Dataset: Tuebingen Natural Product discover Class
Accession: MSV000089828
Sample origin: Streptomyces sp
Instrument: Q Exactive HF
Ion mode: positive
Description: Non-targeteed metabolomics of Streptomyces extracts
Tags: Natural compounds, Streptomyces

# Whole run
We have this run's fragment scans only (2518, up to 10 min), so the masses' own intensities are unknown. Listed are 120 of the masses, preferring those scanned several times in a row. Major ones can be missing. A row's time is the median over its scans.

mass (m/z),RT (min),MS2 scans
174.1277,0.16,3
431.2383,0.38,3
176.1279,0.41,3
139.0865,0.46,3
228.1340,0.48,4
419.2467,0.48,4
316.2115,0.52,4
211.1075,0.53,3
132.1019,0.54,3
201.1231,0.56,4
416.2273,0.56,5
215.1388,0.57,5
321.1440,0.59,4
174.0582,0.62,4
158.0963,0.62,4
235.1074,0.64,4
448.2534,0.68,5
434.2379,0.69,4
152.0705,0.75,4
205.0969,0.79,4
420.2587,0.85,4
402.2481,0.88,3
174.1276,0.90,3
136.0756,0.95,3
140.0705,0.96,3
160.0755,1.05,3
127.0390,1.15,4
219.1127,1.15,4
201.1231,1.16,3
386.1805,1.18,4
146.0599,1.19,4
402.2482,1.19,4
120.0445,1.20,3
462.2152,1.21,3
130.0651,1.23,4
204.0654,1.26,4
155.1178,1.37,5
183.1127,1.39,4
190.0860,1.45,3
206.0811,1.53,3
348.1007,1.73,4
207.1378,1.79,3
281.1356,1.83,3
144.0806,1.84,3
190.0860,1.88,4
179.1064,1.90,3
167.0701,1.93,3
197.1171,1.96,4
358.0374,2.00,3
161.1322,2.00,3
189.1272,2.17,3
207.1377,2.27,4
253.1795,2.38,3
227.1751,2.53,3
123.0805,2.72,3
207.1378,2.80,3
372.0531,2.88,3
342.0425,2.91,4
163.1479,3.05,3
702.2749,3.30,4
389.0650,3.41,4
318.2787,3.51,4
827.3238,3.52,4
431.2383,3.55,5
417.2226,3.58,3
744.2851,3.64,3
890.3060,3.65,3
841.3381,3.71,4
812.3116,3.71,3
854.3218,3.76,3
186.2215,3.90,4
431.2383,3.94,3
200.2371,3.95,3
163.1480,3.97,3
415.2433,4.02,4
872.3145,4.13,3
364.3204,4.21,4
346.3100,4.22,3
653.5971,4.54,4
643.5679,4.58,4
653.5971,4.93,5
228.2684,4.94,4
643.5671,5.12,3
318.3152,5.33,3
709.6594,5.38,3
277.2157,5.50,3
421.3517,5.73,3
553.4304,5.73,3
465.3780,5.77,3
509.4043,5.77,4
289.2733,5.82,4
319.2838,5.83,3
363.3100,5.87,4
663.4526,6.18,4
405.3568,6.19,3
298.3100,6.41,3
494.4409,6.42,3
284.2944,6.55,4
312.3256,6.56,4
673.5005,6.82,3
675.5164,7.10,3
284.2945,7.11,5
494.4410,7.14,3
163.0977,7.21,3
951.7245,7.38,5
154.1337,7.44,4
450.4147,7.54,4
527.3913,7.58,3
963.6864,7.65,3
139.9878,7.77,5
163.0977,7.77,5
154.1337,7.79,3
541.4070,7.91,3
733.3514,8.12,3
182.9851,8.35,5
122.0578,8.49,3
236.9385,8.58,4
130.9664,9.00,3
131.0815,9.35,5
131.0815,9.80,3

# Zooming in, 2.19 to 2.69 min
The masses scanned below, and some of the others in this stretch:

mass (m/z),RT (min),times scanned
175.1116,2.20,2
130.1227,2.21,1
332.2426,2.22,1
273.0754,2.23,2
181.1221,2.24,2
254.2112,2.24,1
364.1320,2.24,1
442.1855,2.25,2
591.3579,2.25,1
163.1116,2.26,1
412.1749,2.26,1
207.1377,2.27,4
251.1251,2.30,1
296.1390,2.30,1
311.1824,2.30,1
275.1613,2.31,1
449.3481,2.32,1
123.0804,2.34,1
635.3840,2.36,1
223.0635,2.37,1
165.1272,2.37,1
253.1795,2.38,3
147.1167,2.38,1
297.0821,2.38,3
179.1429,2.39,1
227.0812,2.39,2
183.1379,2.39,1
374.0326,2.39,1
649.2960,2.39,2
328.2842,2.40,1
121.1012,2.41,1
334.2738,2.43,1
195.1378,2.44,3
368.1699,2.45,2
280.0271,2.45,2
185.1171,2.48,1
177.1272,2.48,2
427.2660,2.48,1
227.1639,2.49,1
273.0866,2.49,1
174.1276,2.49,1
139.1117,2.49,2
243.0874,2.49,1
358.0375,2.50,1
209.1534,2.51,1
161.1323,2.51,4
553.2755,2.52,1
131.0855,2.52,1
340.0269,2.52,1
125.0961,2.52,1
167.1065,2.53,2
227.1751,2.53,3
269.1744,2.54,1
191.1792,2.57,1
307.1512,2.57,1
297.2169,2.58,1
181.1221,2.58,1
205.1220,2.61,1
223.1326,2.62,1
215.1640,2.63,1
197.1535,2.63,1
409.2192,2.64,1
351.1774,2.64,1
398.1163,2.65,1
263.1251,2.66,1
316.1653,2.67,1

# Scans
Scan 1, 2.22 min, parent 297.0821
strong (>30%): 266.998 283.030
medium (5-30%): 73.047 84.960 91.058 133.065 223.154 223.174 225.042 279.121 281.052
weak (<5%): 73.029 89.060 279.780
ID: Reads as metal adduct ion. Estimated probability 0.52.

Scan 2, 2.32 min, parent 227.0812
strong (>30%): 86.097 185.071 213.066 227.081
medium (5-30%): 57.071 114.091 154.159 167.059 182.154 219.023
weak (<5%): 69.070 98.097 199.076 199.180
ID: [M+H]+ of C13H10N2O2; best candidate, uncertain: methyl 9H-pyrido[3,4-b]indole-3-carboxylate, COC(=O)c1cc2c(cn1)[nH]c1ccccc12. Estimated probability 0.57.
Possible structures for C13H10N2O2 [M+H]+ (probability):
- methyl 9H-pyrido[3,4-b]indole-3-carboxylate, COC(=O)c1cc2c(cn1)[nH]c1ccccc12: 57%
- COC(=O)c1nccc2c1[nH]c1ccccc12: 12%
- other: 31%
Fragment ions:
- 227.081 = precursor
- 213.066 = C12H9N2O2+ (CH2 lost)
- 185.071 = C11H9N2O+ (C2H2O lost)

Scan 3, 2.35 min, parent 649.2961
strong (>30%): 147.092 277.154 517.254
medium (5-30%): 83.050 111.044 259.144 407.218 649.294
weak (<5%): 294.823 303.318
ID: Tentative formulas, best first: C32H45N2O12+ 0.29. Neutral losses: C5H8O4 to 517.254. By mass alone: 147.092 C9H11N2+, 111.044 C6H7O2+, 83.050 C5H7O+.

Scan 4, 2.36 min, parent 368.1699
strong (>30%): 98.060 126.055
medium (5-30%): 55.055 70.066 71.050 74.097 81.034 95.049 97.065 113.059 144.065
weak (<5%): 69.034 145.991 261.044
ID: Ion formula C18H26NO7+; adduct and structure open. Estimated probability 0.99.
Fragment ions:
- 144.065 = C6H10NO3+
- 126.055 = C6H8NO2+
- 113.059 = C6H9O2+
- 98.060 = C5H8NO+
- 97.065 = C6H9O+
- 95.049 = C6H7O+
- 81.034 = C5H5O+
- 74.097 = C4H12N+
- 71.050 = C4H7O+
- 70.066 = C4H8N+
- 69.034 = C4H5O+
- 55.055 = C4H7+

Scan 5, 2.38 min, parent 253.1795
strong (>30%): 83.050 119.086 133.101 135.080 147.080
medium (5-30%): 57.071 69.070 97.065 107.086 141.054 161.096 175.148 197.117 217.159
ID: Ion C15H25O3+, likely [M+H]+ of C15H24O3; structure open. Estimated probability 0.96.
Fragment ions:
- 217.159 = C15H21O+ (2 H2O lost)
- 197.117 = C11H17O3+ (C4H8 lost)
- 175.148 = C13H19+ (C2H6O3 lost)
- 141.054 = C7H9O3+ (C8H16 lost)
- 135.080 = C9H11O+ (C6H14O2 lost)
- 133.101 = C10H13+ (C5H12O3 lost)
- 119.086 = C9H11+ (C6H14O3 lost)
- 107.086 = C8H11+ (C7H14O3 lost)
- 97.065 = C6H9O+ (C9H16O2 lost)
- 83.050 = C5H7O+ (C10H18O2 lost)
- 69.070 = C5H9+ (C10H16O3 lost)
- 57.071 = C4H9+ (C11H16O3 lost)

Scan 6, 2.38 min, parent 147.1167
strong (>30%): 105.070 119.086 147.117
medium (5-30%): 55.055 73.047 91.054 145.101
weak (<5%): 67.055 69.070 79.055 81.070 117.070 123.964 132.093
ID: Ion formula C11H15+; adduct and structure open. Estimated probability 1.00.
Fragment ions:
- 147.117 = precursor
- 119.086 = C9H11+ (C2H4 lost)
- 117.070 = C9H9+ (C2H6 lost)
- 105.070 = C8H9+ (C3H6 lost)
- 91.054 = C7H7+ (C4H8 lost)
- 81.070 = C6H9+ (C5H6 lost)
- 55.055 = C4H7+ (C7H8 lost)

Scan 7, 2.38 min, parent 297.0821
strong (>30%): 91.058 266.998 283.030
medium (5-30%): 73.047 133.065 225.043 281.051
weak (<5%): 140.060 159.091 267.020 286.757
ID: Likely iron adduct ion: FeC10H25O4S+. Estimated probability 0.68.

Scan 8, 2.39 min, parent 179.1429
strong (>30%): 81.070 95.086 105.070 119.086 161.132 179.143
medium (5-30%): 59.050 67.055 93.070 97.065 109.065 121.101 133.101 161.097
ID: Ion formula C12H19O+; adduct and structure open. Estimated probability 1.00.
Fragment ions:
- 179.143 = precursor
- 161.132 = C12H17+ (H2O lost)
- 133.101 = C10H13+ (C2H6O lost)
- 121.101 = C9H13+ (C3H6O lost)
- 119.086 = C9H11+ (C3H8O lost)
- 109.065 = C7H9O+ (C5H10 lost)
- 105.070 = C8H9+ (C4H10O lost)
- 97.065 = C6H9O+ (C6H10 lost)
- 95.086 = C7H11+ (C5H8O lost)
- 93.070 = C7H9+ (C5H10O lost)
- 81.070 = C6H9+ (C6H10O lost)
- 67.055 = C5H7+ (C7H12O lost)
- 59.050 = C3H7O+ (C9H12 lost)

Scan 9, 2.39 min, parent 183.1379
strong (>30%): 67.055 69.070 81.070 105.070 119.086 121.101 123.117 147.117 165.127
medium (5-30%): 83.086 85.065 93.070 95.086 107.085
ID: Ion formula C11H19O2+; adduct and structure open. Estimated probability 1.00.
Fragment ions:
- 165.127 = C11H17O+ (H2O lost)
- 147.117 = C11H15+ (2 H2O lost)
- 123.117 = C9H15+ (C2H4O2 lost)
- 121.101 = C9H13+ (C2H6O2 lost)
- 119.086 = C9H11+
- 107.085 = C8H11+ (C3H8O2 lost)
- 105.070 = C8H9+
- 95.086 = C7H11+ (C4H8O2 lost)
- 93.070 = C7H9+ (C4H10O2 lost)
- 85.065 = C5H9O+ (C6H10O lost)
- 83.086 = C6H11+ (C5H8O2 lost)
- 81.070 = C6H9+ (C5H10O2 lost)
- 69.070 = C5H9+ (C6H10O2 lost)
- 67.055 = C5H7+ (C6H12O2 lost)

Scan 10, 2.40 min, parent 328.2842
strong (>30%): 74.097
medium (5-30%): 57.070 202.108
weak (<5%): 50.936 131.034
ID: Ion formula C19H38NO3+; adduct and structure open. Estimated probability 0.99.
Fragment ions:
- 74.097 = C4H12N+
- 57.070 = C4H9+

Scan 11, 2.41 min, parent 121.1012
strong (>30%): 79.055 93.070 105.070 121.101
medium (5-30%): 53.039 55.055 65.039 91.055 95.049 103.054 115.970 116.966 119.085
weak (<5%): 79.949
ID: Ion formula C9H13+; adduct and structure open. Estimated probability 1.00.
Fragment ions:
- 121.101 = precursor
- 105.070 = C8H9+ (CH4 lost)
- 93.070 = C7H9+ (C2H4 lost)
- 91.055 = C7H7+ (C2H6 lost)
- 79.055 = C6H7+ (C3H6 lost)
- 65.039 = C5H5+ (C4H8 lost)
- 55.055 = C4H7+ (C5H6 lost)
- 53.039 = C4H5+ (C5H8 lost)

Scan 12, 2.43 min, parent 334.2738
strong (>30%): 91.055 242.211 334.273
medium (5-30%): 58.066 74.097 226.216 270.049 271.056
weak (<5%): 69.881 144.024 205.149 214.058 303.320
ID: Ion C21H36NO2+, likely [M]+ of C21H36NO2; structure open. Estimated probability 0.94.
Possible structures for C21H36NO2 [M]+ (probability):
- C[N+](C)(CCCCCCCCCCCC(=O)O)Cc1ccccc1 (in silico): 20%
- other: 80%
Fragment ions:
- 334.273 = precursor
- 226.216 = C14H28NO+ (C7H8O lost)
- 91.055 = C7H7+
- 74.097 = C4H12N+
- 58.066 = C3H8N+

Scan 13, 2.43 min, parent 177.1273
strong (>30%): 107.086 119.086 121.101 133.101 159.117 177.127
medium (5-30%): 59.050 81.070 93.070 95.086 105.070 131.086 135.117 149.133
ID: Ion formula C12H17O+; adduct and structure open. Estimated probability 1.00.
Fragment ions:
- 177.127 = precursor
- 159.117 = C12H15+ (H2O lost)
- 149.133 = C11H17+ (CO lost)
- 135.117 = C10H15+ (C2H2O lost)
- 133.101 = C10H13+ (C2H4O lost)
- 131.086 = C10H11+ (C2H6O lost)
- 121.101 = C9H13+ (C3H4O lost)
- 119.086 = C9H11+ (C3H6O lost)
- 107.086 = C8H11+ (C4H6O lost)
- 105.070 = C8H9+ (C4H8O lost)
- 95.086 = C7H11+ (C5H6O lost)
- 93.070 = C7H9+ (C5H8O lost)
- 81.070 = C6H9+ (C6H8O lost)
- 59.050 = C3H7O+ (C9H10 lost)

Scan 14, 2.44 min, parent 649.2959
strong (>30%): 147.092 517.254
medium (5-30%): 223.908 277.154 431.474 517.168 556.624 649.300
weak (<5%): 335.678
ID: Neutral losses: C5H8O4 to 517.254. By mass alone: 147.092 C9H11N2+.

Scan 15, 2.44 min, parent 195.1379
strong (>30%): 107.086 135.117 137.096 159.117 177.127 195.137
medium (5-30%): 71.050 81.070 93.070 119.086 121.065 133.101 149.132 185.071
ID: Ion formula C12H19O2+; adduct and structure open. Estimated probability 1.00.
Fragment ions:
- 195.137 = precursor
- 177.127 = C12H17O+ (H2O lost)
- 159.117 = C12H15+ (2 H2O lost)
- 149.132 = C11H17+ (CH2O2 lost)
- 137.096 = C9H13O+ (C3H6O lost)
- 135.117 = C10H15+ (C2H4O2 lost)
- 133.101 = C10H13+ (C2H6O2 lost)
- 121.065 = C8H9O+ (C4H10O lost)
- 119.086 = C9H11+ (C3H8O2 lost)
- 107.086 = C8H11+ (C4H8O2 lost)
- 93.070 = C7H9+ (C5H10O2 lost)
- 81.070 = C6H9+ (C6H10O2 lost)
- 71.050 = C4H7O+ (C8H12O lost)

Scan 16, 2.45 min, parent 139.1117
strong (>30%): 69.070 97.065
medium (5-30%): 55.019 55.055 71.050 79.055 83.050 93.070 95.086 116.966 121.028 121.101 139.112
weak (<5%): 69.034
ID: Ion formula C9H15O+; adduct and structure open. Estimated probability 1.00.
Possible structures for C9H14O [M+H]+ (probability):
- 2,4-Nonadienal, CCCCC=CC=CC=O: 25%
- other: 75%
Fragment ions:
- 139.112 = precursor
- 121.101 = C9H13+ (H2O lost)
- 97.065 = C6H9O+ (C3H6 lost)
- 95.086 = C7H11+ (C2H4O lost)
- 93.070 = C7H9+ (C2H6O lost)
- 83.050 = C5H7O+ (C4H8 lost)
- 79.055 = C6H7+ (C3H8O lost)
- 71.050 = C4H7O+ (C5H8 lost)
- 69.070 = C5H9+ (C4H6O lost)
- 69.034 = C4H5O+ (C5H10 lost)
- 55.055 = C4H7+ (C5H8O lost)
- 55.019 = C3H3O+ (C6H12 lost)

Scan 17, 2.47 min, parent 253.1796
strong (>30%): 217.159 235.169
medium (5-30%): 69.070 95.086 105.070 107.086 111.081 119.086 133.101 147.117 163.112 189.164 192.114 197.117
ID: Ion formula C15H25O3+; adduct and structure open. Estimated probability 1.00.
Fragment ions:
- 235.169 = C15H23O2+ (H2O lost)
- 217.159 = C15H21O+ (2 H2O lost)
- 197.117 = C11H17O3+ (C4H8 lost)
- 192.114 = C12H16O2+•
- 189.164 = C14H21+ (CH2O2 + H2O lost)
- 163.112 = C11H15O+ (C4H10O2 lost)
- 147.117 = C11H15+ (C4H10O3 lost)
- 133.101 = C10H13+ (C5H12O3 lost)
- 119.086 = C9H11+ (C6H14O3 lost)
- 111.081 = C7H11O+ (C8H14O2 lost)
- 107.086 = C8H11+ (C7H14O3 lost)
- 105.070 = C8H9+ (C7H16O3 lost)
- 95.086 = C7H11+ (C8H14O3 lost)
- 69.070 = C5H9+ (C10H16O3 lost)

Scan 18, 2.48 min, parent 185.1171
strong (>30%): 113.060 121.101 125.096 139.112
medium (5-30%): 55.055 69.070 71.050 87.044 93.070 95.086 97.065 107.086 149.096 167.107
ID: Ion formula C10H17O3+; adduct and structure open. Estimated probability 1.00.
Fragment ions:
- 167.107 = C10H15O2+ (H2O lost)
- 149.096 = C10H13O+ (2 H2O lost)
- 139.112 = C9H15O+ (CH2O2 lost)
- 125.096 = C8H13O+ (C2H4O2 lost)
- 121.101 = C9H13+ (CH2O2 + H2O lost)
- 113.060 = C6H9O2+ (C4H8O lost)
- 107.086 = C8H11+ (C2H6O3 lost)
- 97.065 = C6H9O+ (C4H8O2 lost)
- 95.086 = C7H11+ (C3H6O3 lost)
- 93.070 = C7H9+ (C3H8O3 lost)
- 87.044 = C4H7O2+ (C6H10O lost)
- 71.050 = C4H7O+ (C6H10O2 lost)
- 69.070 = C5H9+ (C5H8O3 lost)
- 55.055 = C4H7+ (C6H10O3 lost)

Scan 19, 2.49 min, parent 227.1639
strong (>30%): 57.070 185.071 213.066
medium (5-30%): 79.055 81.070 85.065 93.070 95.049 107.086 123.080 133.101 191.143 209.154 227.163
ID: Ion formula C13H23O3+; adduct and structure open. Estimated probability 1.00.
Fragment ions:
- 227.163 = precursor
- 209.154 = C13H21O2+ (H2O lost)
- 191.143 = C13H19O+ (2 H2O lost)
- 133.101 = C10H13+
- 123.080 = C8H11O+ (C5H12O2 lost)
- 107.086 = C8H11+ (C5H12O3 lost)
- 95.049 = C6H7O+ (C7H16O2 lost)
- 93.070 = C7H9+ (C6H14O3 lost)
- 85.065 = C5H9O+ (C8H14O2 lost)
- 81.070 = C6H9+ (C7H14O3 lost)
- 79.055 = C6H7+ (C7H16O3 lost)
- 57.070 = C4H9+ (C9H14O3 lost)

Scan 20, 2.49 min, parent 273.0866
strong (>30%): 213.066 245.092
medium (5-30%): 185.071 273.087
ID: Ion C14H13N2O4+, likely [M+H]+ of C14H12N2O4; structure open. Estimated probability 0.78.
Possible structures for C14H12N2O4 [M+H]+ (probability):
- COC(=O)C1Cc2c[nH]c3cccc(c23)C(=O)C(=O)N1: 12%
- other: 88%
Fragment ions:
- 273.087 = precursor
- 245.092 = C13H13N2O3+ (CO lost)
- 213.066 = C12H9N2O2+ (C2H4O2 lost)
- 185.071 = C11H9N2O+ (C3H4O3 lost)

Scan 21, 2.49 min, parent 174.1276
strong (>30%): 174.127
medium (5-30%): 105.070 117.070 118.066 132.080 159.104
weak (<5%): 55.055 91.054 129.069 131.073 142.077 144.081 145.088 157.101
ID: Ion formula C12H16N+; adduct and structure open. Estimated probability 1.00.
Possible structures for C12H17NO [M+H-H2O]+ (probability):
- 2-(2-methylprop-2-enylamino)-1-phenylethanol, C=C(C)CNCC(O)c1ccccc1: 23%
- other: 77%
Fragment ions:
- 174.127 = precursor
- 159.104 = C11H13N+•
- 157.101 = C12H13+ (NH3 lost)
- 145.088 = C10H11N+•
- 144.081 = C10H10N+ (C2H6 lost)
- 142.077 = C11H10+•
- 132.080 = C9H10N+ (C3H6 lost)
- 131.073 = C9H9N+•
- 129.069 = C10H9+ (C2H7N lost)
- 118.066 = C8H8N+ (C4H8 lost)
- 117.070 = C9H9+ (C3H7N lost)
- 105.070 = C8H9+ (C4H7N lost)
- 91.054 = C7H7+ (C5H9N lost)
- 55.055 = C4H7+ (C8H9N lost)

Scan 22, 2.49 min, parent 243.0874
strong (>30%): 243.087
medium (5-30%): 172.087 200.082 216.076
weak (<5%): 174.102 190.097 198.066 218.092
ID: lumichrome, C12H10N4O2, [M+H]+, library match (level 2). SMILES Cc1cc2nc3[nH]c(=O)[nH]c(=O)c3nc2cc1C Stereochemistry is not determined.
Fragment ions:
- 243.087 = precursor
- 216.076 = C11H10N3O2+ (HCN lost)
- 200.082 = C11H10N3O+ (HNCO lost)
- 198.066 = C11H8N3O+ (CH3NO lost)
- 172.087 = C10H10N3+ (C2HNO2 lost)

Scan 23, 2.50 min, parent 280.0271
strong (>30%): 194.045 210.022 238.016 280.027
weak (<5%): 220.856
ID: Ion C12H10NO5S+; neutral C12H9NO5S, RDBE 9; structure open.
Fragment ions:
- 280.027 = precursor
- 238.016 = C10H8NO4S+ (C2H2O lost)
- 210.022 = C9H8NO3S+ (C3H2O2 lost)
- 194.045 = C9H8NO4+ (C3H2OS lost)

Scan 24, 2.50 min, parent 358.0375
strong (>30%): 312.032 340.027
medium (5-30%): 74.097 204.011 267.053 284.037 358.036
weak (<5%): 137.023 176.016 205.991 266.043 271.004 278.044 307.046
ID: Best ion formula, uncertain: C17H12NO6S+. Another ion of the same compound would help confirm this. Estimated probability 0.90.
Fragment ions:
- 358.036 = precursor
- 340.027 = C17H10NO5S+ (H2O lost)
- 312.032 = C16H10NO4S+ (CH2O2 lost)
- 284.037 = C15H10NO3S+ (C2H2O3 lost)
- 267.053 = C15H9NO4+•
- 204.011 = C10H6NO2S+ (C7H6O4 lost)
- 176.016 = C9H6NOS+ (C8H6O5 lost)

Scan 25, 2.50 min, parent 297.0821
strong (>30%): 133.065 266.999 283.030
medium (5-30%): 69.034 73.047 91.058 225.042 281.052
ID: Reads as metal adduct ion. Estimated probability 0.52.

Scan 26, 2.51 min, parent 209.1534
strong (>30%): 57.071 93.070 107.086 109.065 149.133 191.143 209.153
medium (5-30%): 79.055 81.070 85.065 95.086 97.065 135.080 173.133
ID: Ion formula C13H21O2+; adduct and structure open. Estimated probability 1.00.
Fragment ions:
- 209.153 = precursor
- 191.143 = C13H19O+ (H2O lost)
- 173.133 = C13H17+ (2 H2O lost)
- 149.133 = C11H17+ (C2H4O2 lost)
- 135.080 = C9H11O+ (C4H10O lost)
- 109.065 = C7H9O+ (C6H12O lost)
- 107.086 = C8H11+ (C5H10O2 lost)
- 97.065 = C6H9O+ (C7H12O lost)
- 95.086 = C7H11+ (C6H10O2 lost)
- 93.070 = C7H9+ (C6H12O2 lost)
- 85.065 = C5H9O+ (C8H12O lost)
- 81.070 = C6H9+ (C7H12O2 lost)
- 79.055 = C6H7+ (C7H14O2 lost)
- 57.071 = C4H9+ (C9H12O2 lost)

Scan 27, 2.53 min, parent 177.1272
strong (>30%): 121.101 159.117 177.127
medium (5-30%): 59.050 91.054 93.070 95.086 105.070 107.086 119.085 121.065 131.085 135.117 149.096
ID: Ion formula C12H17O+; adduct and structure open. Estimated probability 1.00.
Fragment ions:
- 177.127 = precursor
- 159.117 = C12H15+ (H2O lost)
- 149.096 = C10H13O+ (C2H4 lost)
- 135.117 = C10H15+ (C2H2O lost)
- 131.085 = C10H11+ (C2H6O lost)
- 121.101 = C9H13+ (C3H4O lost)
- 121.065 = C8H9O+ (C4H8 lost)
- 119.085 = C9H11+ (C3H6O lost)
- 107.086 = C8H11+ (C4H6O lost)
- 105.070 = C8H9+ (C4H8O lost)
- 95.086 = C7H11+ (C5H6O lost)
- 93.070 = C7H9+ (C5H8O lost)
- 91.054 = C7H7+ (C5H10O lost)
- 59.050 = C3H7O+ (C9H10 lost)

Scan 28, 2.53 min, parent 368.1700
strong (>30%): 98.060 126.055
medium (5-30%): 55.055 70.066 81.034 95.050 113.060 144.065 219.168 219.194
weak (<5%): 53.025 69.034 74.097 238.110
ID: Ion formula C18H26NO7+; adduct and structure open. Estimated probability 0.99.
Fragment ions:
- 144.065 = C6H10NO3+
- 126.055 = C6H8NO2+
- 113.060 = C6H9O2+
- 98.060 = C5H8NO+
- 95.050 = C6H7O+
- 81.034 = C5H5O+
- 74.097 = C4H12N+
- 70.066 = C4H8N+
- 55.055 = C4H7+

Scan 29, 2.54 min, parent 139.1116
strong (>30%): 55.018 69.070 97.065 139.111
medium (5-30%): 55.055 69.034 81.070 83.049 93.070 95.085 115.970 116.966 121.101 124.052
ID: Ion formula C9H15O+; adduct and structure open. Estimated probability 1.00.
Fragment ions:
- 139.111 = precursor
- 121.101 = C9H13+ (H2O lost)
- 97.065 = C6H9O+ (C3H6 lost)
- 95.085 = C7H11+ (C2H4O lost)
- 93.070 = C7H9+ (C2H6O lost)
- 83.049 = C5H7O+ (C4H8 lost)
- 81.070 = C6H9+ (C3H6O lost)
- 69.070 = C5H9+ (C4H6O lost)
- 69.034 = C4H5O+ (C5H10 lost)
- 55.055 = C4H7+ (C5H8O lost)
- 55.018 = C3H3O+ (C6H12 lost)

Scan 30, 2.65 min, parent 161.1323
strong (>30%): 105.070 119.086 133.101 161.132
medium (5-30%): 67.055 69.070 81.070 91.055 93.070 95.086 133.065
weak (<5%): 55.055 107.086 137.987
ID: Ion formula C12H17+; adduct and structure open. Estimated probability 0.99.
Fragment ions:
- 161.132 = precursor
- 133.101 = C10H13+ (C2H4 lost)
- 119.086 = C9H11+ (C3H6 lost)
- 107.086 = C8H11+ (C4H6 lost)
- 105.070 = C8H9+ (C4H8 lost)
- 95.086 = C7H11+ (C5H6 lost)
- 93.070 = C7H9+ (C5H8 lost)
- 91.055 = C7H7+ (C5H10 lost)
- 81.070 = C6H9+ (C6H8 lost)
- 69.070 = C5H9+ (C7H8 lost)
- 67.055 = C5H7+ (C7H10 lost)
- 55.055 = C4H7+ (C8H10 lost)

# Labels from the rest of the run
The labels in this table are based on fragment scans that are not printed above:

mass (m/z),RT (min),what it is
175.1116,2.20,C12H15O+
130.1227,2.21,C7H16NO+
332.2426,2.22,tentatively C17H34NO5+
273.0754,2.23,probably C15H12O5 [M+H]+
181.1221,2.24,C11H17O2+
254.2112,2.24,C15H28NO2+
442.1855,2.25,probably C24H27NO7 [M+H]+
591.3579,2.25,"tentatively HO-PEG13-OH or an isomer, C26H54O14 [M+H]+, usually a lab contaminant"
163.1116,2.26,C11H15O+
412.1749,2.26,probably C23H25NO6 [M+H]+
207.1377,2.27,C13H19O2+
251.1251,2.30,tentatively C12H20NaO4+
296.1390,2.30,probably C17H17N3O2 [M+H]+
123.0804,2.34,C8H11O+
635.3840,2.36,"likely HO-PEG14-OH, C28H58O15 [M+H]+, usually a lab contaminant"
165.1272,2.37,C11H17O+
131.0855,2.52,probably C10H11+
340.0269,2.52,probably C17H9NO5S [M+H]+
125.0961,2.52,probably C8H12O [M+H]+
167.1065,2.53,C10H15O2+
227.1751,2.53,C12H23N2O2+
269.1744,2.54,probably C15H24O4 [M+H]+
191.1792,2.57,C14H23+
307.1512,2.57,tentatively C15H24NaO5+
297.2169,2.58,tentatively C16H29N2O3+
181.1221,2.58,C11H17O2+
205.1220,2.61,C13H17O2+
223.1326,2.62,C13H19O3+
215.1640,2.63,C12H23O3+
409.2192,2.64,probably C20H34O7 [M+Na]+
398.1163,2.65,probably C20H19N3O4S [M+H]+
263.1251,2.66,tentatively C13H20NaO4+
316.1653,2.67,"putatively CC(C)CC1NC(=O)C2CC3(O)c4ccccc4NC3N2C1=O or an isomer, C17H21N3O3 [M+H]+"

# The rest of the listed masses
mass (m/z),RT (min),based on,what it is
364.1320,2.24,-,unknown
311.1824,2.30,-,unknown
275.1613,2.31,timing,probably [M+Na]+ of the molecule that gives 253.1795 (C15H24O3)
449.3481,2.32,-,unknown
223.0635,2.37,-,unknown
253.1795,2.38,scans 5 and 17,probably C15H24O3 [M+H]+
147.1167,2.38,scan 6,C11H15+
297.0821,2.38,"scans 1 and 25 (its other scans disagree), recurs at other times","probably a metal adduct ion (perhaps background, or a peak's tail)"
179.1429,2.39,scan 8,C12H19O+
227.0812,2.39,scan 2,"tentatively methyl 9H-pyrido[3,4-b]indole-3-carboxylate, C13H10N2O2 [M+H]+"
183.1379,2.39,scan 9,C11H19O2+
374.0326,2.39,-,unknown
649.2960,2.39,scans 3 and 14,unknown
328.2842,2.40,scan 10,C19H38NO3+
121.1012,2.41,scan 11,C9H13+
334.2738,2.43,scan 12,probably C21H36NO2 [M]+
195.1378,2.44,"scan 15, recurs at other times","C12H19O2+ (perhaps background, or a peak's tail)"
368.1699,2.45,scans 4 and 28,C18H26NO7+
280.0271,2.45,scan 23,C12H10NO5S+
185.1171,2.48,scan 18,C10H17O3+
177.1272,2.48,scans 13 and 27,C12H17O+
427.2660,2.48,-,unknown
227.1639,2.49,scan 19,C13H23O3+
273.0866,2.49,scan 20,probably C14H12N2O4 [M+H]+
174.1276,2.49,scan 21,C12H16N+
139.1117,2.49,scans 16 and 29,C9H15O+
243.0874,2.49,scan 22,"putatively lumichrome, C12H10N4O2 [M+H]+"
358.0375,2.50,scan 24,tentatively C17H12NO6S+
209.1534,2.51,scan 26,C13H21O2+
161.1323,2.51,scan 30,C12H17+
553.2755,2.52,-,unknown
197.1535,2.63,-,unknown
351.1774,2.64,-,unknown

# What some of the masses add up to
- At 2.38 min, 2 masses probably come from one molecule, C15H24O3: 253.1795 [M+H]+ and 275.1613 [M+Na]+.